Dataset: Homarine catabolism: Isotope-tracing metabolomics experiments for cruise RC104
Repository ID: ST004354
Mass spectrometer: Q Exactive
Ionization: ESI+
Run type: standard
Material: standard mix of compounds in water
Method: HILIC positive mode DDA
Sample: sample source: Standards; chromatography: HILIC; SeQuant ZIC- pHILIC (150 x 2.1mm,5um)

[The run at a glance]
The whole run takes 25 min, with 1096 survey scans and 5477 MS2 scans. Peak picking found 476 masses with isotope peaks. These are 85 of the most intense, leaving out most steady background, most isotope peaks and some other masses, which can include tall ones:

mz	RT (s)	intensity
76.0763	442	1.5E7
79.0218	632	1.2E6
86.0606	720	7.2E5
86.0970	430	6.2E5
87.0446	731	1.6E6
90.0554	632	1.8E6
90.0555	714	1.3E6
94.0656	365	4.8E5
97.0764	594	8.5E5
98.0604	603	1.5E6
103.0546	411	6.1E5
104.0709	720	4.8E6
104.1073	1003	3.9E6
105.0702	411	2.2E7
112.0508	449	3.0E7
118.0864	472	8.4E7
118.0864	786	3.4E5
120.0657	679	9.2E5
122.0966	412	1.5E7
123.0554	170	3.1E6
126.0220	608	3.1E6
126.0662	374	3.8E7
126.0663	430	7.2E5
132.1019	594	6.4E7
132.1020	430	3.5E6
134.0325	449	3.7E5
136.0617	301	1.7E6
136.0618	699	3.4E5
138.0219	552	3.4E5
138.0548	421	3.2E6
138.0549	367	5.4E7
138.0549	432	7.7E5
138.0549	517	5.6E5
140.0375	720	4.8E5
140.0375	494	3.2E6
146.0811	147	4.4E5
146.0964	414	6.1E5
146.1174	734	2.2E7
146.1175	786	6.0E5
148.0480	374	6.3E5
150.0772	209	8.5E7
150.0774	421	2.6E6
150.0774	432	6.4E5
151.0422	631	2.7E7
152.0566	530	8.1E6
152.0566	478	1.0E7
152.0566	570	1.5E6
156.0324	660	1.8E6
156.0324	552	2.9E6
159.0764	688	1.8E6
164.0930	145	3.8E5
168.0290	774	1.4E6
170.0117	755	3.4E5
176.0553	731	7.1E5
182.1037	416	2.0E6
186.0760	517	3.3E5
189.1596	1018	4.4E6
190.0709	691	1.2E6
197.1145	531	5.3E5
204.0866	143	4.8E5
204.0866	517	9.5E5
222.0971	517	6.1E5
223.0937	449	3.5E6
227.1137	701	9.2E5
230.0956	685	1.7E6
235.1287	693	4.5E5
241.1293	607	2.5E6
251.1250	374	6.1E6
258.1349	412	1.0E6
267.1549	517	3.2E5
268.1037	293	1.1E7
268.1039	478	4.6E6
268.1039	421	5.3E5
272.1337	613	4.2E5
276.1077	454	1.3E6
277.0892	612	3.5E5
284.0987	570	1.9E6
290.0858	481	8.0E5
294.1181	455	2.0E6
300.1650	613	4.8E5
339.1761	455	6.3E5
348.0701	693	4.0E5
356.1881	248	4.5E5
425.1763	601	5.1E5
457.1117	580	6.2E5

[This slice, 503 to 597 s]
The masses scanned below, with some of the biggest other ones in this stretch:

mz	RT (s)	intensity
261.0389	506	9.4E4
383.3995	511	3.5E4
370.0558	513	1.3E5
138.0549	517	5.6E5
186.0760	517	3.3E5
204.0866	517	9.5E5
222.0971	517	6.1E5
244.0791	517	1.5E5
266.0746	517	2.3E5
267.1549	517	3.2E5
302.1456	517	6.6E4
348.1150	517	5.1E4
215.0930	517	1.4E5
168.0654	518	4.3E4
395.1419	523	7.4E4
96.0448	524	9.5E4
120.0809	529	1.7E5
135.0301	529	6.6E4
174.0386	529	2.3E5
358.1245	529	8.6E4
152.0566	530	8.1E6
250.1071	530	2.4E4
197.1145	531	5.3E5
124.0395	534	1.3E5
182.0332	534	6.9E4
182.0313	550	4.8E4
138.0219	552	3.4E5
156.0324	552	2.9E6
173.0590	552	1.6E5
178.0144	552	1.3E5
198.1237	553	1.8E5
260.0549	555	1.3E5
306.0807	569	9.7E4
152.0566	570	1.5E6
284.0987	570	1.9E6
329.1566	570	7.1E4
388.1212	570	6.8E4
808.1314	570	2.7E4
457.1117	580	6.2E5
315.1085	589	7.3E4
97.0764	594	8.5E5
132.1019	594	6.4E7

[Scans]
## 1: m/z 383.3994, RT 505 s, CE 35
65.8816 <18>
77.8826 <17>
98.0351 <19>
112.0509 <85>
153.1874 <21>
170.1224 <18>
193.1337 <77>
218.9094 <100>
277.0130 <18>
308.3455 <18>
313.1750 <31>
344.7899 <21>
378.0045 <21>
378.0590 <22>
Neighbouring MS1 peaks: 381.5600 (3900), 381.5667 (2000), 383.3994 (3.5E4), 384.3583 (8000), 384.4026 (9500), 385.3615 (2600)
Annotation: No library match. No confident formula. Small ions: 112.0509 C4H6N3O+, 98.0351 C3H4N3O+.

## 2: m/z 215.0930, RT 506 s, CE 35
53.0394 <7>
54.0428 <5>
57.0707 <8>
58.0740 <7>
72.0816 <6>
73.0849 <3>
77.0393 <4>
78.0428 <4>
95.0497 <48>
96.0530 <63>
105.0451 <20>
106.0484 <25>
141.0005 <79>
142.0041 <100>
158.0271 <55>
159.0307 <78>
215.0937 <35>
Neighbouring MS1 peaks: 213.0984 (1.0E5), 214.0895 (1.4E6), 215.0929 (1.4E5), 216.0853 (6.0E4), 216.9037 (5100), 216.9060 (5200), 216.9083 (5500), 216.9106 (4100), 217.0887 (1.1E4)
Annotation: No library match. No confident formula. Neutral losses: C4H8 to 159.0307. Small ions: 105.0451 C6H5N2+, 95.0497 C6H7O+.

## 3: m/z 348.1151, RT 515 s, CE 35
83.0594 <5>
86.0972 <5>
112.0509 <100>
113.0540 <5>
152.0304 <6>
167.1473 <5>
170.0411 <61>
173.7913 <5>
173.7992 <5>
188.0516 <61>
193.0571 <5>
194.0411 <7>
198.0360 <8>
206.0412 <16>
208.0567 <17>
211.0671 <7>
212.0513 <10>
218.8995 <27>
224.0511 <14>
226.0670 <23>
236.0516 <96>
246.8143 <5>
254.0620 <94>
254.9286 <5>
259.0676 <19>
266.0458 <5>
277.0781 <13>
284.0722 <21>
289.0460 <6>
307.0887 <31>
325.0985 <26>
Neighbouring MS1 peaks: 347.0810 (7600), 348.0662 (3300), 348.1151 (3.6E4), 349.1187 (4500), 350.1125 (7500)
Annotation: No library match. Candidate ion formulas, none certain: C11H18N5O8+, score 0.63. If right, neutral C11H17N5O8, [M+H]+. Under C11H18N5O8+: assigned product ions: 307.0887 C9H15N4O8+, 277.0781 C8H13N4O7+, 259.0676 C8H11N4O6+, 254.0620 C6H12N3O8+, 236.0516 C6H10N3O7+, 226.0670 C5H12N3O7+, 224.0511 C5H10N3O7+, 212.0513 C4H10N3O7+, 211.0671 C4H11N4O6+, 208.0567 C5H10N3O6+, 206.0412 C5H8N3O6+, 198.0360 C3H8N3O7+, 194.0411 C4H8N3O6+, 193.0571 C4H9N4O5+, 112.0509 C4H6N3O+, 86.0972 C5H12N+.

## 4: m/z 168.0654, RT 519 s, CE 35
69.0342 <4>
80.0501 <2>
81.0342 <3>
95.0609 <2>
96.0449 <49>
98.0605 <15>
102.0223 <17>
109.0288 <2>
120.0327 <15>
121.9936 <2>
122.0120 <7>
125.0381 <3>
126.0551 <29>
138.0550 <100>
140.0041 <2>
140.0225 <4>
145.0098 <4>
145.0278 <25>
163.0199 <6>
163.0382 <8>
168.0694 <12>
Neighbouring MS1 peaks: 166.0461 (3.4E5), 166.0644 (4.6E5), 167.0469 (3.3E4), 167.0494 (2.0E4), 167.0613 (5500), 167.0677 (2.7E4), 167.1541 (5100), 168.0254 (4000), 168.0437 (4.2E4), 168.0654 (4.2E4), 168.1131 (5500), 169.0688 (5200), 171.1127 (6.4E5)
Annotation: Composition C8H10NO3+; not identified further. Possibly formed in the source.
Fragment ions:
- 96.0449: C5H6NO+
- 98.0605: C5H8NO+
- 126.0551: C6H8NO2+
- 138.0550: C7H8NO2+

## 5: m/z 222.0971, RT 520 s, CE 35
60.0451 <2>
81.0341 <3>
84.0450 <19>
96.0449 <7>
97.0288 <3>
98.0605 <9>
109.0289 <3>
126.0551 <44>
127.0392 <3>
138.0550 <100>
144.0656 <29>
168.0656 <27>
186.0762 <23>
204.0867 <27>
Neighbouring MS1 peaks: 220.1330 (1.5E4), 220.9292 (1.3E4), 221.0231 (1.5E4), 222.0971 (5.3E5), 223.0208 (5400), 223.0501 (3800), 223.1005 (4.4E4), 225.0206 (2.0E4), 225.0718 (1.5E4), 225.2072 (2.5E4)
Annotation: Neutral formula C8H15NO6 ([M+H]+); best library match N-acetylglucosamine, SMILES CC(O)=NC1C(O)OC(CO)C(O)C1O. Could also be N-Acetyl-D-Mannosamine (CC(=O)NC(C=O)C(O)C(O)C(O)CO).
Fragment ions:
- 60.0451: C2H6NO+
- 81.0341: C5H5O+
- 84.0450: C4H6NO+
- 96.0449: C5H6NO+
- 97.0288: C5H5O2+
- 98.0605: C5H8NO+
- 109.0289: C6H5O2+
- 126.0551: C6H8NO2+
- 127.0392: C6H7O3+
- 138.0550: C7H8NO2+
- 144.0656: C6H10NO3+
- 168.0656: C8H10NO3+
- 186.0762: C8H12NO4+
- 204.0867: C8H14NO5+

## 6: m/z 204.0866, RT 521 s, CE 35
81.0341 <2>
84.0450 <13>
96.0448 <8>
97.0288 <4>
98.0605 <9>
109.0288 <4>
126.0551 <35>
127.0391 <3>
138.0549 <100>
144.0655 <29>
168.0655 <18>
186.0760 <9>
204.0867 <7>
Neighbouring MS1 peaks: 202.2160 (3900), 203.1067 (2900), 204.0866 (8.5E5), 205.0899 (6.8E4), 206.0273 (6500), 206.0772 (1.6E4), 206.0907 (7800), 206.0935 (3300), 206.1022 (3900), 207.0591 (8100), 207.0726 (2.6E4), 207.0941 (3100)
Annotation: Comes out with scan 5, and the two masses fit one molecule, C8H15NO6, as [M+H]+ there and [M+H-H2O]+ here. The ion is then C8H14NO5+.
Fragment ions:
- 84.0450: C4H6NO+
- 96.0448: C5H6NO+
- 98.0605: C5H8NO+
- 109.0288: C6H5O2+
- 126.0551: C6H8NO2+
- 138.0549: C7H8NO2+
- 144.0655: C6H10NO3+
- 168.0655: C8H10NO3+
- 186.0760: C8H12NO4+
- 204.0867: C8H14NO5+ precursor

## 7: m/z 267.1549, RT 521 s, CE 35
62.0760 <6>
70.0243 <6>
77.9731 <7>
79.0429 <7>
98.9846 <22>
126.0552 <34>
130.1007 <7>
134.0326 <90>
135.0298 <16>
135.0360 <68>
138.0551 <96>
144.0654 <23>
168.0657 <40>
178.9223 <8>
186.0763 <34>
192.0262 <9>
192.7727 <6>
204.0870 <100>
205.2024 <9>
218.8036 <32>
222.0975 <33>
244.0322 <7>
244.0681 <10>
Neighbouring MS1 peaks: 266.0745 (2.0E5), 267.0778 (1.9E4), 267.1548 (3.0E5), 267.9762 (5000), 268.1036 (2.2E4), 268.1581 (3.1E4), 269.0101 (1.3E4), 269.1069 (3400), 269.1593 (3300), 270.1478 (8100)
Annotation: Ion C10H23N2O6+, likely [M+NH4]+ of C10H19NO6; structure open.
Fragment ions:
- 126.0552: C6H8NO2+
- 135.0298: C4H7O5+
- 138.0551: C7H8NO2+
- 144.0654: C6H10NO3+
- 168.0657: C8H10NO3+
- 186.0763: C8H12NO4+
- 204.0870: C8H14NO5+
- 222.0975: C8H16NO6+
Possible structures for C10H19NO6 [M+NH4]+ (probability):
- CCOC1OC(CO)C(O)C(O)C1NC(C)=O 0.28
- not listed 0.72

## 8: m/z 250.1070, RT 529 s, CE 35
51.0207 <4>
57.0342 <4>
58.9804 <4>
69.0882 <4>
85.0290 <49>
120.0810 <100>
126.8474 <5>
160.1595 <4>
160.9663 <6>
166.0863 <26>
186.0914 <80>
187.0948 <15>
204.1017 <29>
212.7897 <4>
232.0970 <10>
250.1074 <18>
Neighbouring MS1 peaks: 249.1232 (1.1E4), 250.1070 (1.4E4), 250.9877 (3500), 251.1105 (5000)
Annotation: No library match. No confident formula. Neutral losses: H2O to 232.0970, CH2O2 to 204.1017, CH2O2 + H2O to 186.0914. Small ions: 120.0810 C8H10N+, 85.0290 C4H5O2+.

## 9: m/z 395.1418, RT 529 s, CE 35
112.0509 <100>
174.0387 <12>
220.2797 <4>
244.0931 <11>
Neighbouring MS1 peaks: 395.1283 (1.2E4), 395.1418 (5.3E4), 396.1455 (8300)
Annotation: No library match. Candidate ion formulas, none certain: C14H19N8O6+, score 0.10. Small ions: 112.0509 C4H6N3O+.

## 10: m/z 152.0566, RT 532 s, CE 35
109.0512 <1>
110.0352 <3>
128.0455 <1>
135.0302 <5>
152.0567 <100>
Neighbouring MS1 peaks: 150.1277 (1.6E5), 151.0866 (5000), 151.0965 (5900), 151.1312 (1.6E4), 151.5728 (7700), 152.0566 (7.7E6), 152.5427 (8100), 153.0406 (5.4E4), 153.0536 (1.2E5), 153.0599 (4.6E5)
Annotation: Composition C5H6N5O+; not identified further. Class: Imidazopyrimidines.
Fragment ions:
- 109.0512: C4H5N4+
- 110.0352: C4H4N3O+
- 135.0302: C5H3N4O+
- 152.0567: C5H6N5O+ precursor

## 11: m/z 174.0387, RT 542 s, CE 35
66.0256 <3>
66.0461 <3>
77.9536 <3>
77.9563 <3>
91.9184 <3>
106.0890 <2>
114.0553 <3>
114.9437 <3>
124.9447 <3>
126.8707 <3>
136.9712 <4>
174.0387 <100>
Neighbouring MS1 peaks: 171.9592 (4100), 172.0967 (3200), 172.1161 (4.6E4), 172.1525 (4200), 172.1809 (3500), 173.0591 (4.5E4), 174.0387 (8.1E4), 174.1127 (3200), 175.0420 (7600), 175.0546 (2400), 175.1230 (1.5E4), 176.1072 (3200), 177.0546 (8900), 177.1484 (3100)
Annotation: Appears at about the same time as scan 10, and together they fit one molecule, C5H5N5O, as [M+H]+ there and [M+Na]+ here. The ion is then C5H5N5NaO+.

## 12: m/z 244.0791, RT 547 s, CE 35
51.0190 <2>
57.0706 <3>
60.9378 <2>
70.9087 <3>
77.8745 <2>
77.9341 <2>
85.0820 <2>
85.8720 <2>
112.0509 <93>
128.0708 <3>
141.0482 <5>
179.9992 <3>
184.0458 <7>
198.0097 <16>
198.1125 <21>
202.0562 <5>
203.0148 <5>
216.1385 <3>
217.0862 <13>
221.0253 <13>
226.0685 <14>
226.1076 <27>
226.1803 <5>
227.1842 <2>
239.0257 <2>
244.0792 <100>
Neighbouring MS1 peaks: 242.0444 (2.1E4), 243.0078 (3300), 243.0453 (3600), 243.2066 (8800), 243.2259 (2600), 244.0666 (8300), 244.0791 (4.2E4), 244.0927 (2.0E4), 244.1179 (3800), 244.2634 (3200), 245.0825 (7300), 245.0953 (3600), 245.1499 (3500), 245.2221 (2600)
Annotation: This mass peaks at the same time as that of scan 5, and the two masses fit one molecule, C8H15NO6, as [M+H]+ there and [M+Na]+ here. The ion is then C8H15NNaO6+.

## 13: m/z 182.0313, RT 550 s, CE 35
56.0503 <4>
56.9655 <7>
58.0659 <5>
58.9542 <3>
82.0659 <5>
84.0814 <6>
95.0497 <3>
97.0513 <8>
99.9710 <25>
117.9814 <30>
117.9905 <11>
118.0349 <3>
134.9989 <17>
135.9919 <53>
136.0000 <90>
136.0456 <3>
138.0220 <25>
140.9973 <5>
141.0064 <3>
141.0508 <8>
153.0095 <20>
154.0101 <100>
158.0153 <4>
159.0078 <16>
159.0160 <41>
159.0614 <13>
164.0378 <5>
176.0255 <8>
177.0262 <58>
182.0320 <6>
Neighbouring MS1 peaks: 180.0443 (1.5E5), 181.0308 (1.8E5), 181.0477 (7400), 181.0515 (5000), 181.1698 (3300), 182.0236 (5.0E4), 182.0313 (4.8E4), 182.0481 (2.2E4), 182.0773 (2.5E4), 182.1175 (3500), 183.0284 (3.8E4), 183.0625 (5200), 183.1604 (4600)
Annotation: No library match. No confident formula. The spectrum may be mixed.

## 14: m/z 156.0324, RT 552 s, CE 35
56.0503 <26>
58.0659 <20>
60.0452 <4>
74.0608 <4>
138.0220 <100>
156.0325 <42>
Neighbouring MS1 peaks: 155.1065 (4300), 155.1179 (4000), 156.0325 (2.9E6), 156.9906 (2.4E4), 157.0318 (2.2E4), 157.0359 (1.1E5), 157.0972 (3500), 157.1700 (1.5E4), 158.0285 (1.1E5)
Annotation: Putatively Cysteinolic acid (C3H9NO4S, [M+H]+): NC(CO)CS(=O)(=O)O.
Fragment ions:
- 56.0503: C3H6N+
- 58.0659: C3H8N+
- 60.0452: C2H6NO+
- 74.0608: C3H8NO+
- 138.0220: C3H8NO3S+
- 156.0325: C3H10NO4S+ precursor

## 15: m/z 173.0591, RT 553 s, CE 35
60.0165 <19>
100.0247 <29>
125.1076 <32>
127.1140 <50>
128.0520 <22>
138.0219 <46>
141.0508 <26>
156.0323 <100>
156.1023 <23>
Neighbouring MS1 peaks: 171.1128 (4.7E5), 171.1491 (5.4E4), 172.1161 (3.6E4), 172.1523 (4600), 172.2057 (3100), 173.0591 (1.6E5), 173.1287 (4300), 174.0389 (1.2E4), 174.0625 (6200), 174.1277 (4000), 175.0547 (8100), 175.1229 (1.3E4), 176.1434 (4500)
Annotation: Elutes with scan 14, and the two masses fit one molecule, C3H9NO4S, as [M+H]+ there and [M+NH4]+ here. That would make the ion C3H13N2O4S+.

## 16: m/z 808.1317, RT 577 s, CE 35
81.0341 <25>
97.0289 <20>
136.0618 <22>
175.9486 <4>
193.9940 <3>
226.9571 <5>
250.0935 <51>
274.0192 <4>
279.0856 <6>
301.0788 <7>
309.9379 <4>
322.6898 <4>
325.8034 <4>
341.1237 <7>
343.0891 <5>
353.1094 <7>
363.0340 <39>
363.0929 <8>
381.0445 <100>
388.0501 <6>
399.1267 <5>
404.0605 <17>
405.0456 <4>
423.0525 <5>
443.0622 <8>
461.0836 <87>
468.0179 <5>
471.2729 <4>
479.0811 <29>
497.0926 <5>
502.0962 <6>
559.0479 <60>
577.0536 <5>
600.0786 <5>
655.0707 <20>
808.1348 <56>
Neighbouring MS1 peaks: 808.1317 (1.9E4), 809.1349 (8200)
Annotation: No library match. No confident formula. Small ions: 136.0618 C5H6N5+, 97.0289 C5H5O2+, 81.0341 C5H5O+.

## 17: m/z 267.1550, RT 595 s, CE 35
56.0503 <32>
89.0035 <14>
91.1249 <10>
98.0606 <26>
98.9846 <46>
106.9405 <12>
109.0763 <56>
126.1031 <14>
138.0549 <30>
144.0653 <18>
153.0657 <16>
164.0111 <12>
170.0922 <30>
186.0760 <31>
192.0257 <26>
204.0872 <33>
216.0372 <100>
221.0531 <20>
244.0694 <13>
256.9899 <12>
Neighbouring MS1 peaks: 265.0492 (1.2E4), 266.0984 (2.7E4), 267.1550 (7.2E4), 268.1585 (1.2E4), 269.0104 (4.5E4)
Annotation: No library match. No confident formula. Small ions: 126.1031 C6H12N3+, 98.0606 C5H8NO+.

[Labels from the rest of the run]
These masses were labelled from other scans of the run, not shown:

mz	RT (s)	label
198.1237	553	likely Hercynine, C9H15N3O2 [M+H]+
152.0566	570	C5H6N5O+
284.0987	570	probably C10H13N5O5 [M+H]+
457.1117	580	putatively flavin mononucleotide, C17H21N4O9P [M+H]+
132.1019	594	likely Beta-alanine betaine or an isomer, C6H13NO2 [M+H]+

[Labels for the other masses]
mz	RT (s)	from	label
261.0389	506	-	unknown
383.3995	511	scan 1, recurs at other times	unknown (perhaps background, or a peak's tail)
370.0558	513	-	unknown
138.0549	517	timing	probably an in-source fragment of the molecule that gives 222.0971 (putatively N-acetylglucosamine or an isomer)
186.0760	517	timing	probably [M+H-2H2O]+ of the molecule that gives 222.0971 (putatively N-acetylglucosamine or an isomer)
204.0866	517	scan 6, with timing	probably [M+H-H2O]+ of the molecule that gives 222.0971 (putatively N-acetylglucosamine or an isomer)
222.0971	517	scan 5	putatively N-acetylglucosamine or an isomer, C8H15NO6 [M+H]+
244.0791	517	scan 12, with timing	probably [M+Na]+ of the molecule that gives 222.0971 (putatively N-acetylglucosamine or an isomer)
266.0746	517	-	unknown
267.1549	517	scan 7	probably C10H19NO6 [M+NH4]+
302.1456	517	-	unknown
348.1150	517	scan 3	unknown
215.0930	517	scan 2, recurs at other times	unknown (perhaps background, or a peak's tail)
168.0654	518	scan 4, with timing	C8H10NO3+, probably an in-source fragment of the molecule that gives 222.0971 (putatively N-acetylglucosamine or an isomer)
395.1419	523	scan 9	unknown
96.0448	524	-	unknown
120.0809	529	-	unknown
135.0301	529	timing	probably [M+H-NH3]+ of the molecule that gives 152.0566 (C5H5N5O)
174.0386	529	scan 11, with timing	probably [M+Na]+ of the molecule that gives 152.0566 (C5H5N5O)
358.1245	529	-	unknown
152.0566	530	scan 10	C5H6N5O+, which with 174.0386 and 135.0301 fits [M+H]+ of C5H5N5O
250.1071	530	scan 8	unknown
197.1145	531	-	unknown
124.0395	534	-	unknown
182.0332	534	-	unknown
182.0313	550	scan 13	unknown
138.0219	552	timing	probably [M+H-H2O]+ of the molecule that gives 156.0324 (putatively Cysteinolic acid)
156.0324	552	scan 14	putatively Cysteinolic acid, C3H9NO4S [M+H]+
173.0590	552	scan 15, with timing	probably [M+NH4]+ of the molecule that gives 156.0324 (putatively Cysteinolic acid)
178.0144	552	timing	probably [M+Na]+ of the molecule that gives 156.0324 (putatively Cysteinolic acid)
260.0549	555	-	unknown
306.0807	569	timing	probably [M+Na]+ of the molecule that gives 284.0987 (C10H13N5O5)
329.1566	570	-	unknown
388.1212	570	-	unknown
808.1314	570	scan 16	unknown
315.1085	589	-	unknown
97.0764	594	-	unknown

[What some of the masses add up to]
- At 517 s, 6 masses probably come from one molecule, putatively N-acetylglucosamine or an isomer (C8H15NO6): 222.0971 [M+H]+, 244.0791 [M+Na]+, 204.0866 [M+H-H2O]+, 186.0760 [M+H-2H2O]+, 138.0549 fragment and 168.0654 fragment.
- At 530 s, 3 masses probably come from one molecule, C5H5N5O: 152.0566 [M+H]+, 174.0386 [M+Na]+ and 135.0301 [M+H-NH3]+.
- At 552 s, 4 masses probably come from one molecule, putatively Cysteinolic acid (C3H9NO4S): 156.0324 [M+H]+, 178.0144 [M+Na]+, 173.0590 [M+NH4]+ and 138.0219 [M+H-H2O]+.
- At 570 s, 2 masses probably come from one molecule, C10H13N5O5: 284.0987 [M+H]+ and 306.0807 [M+Na]+.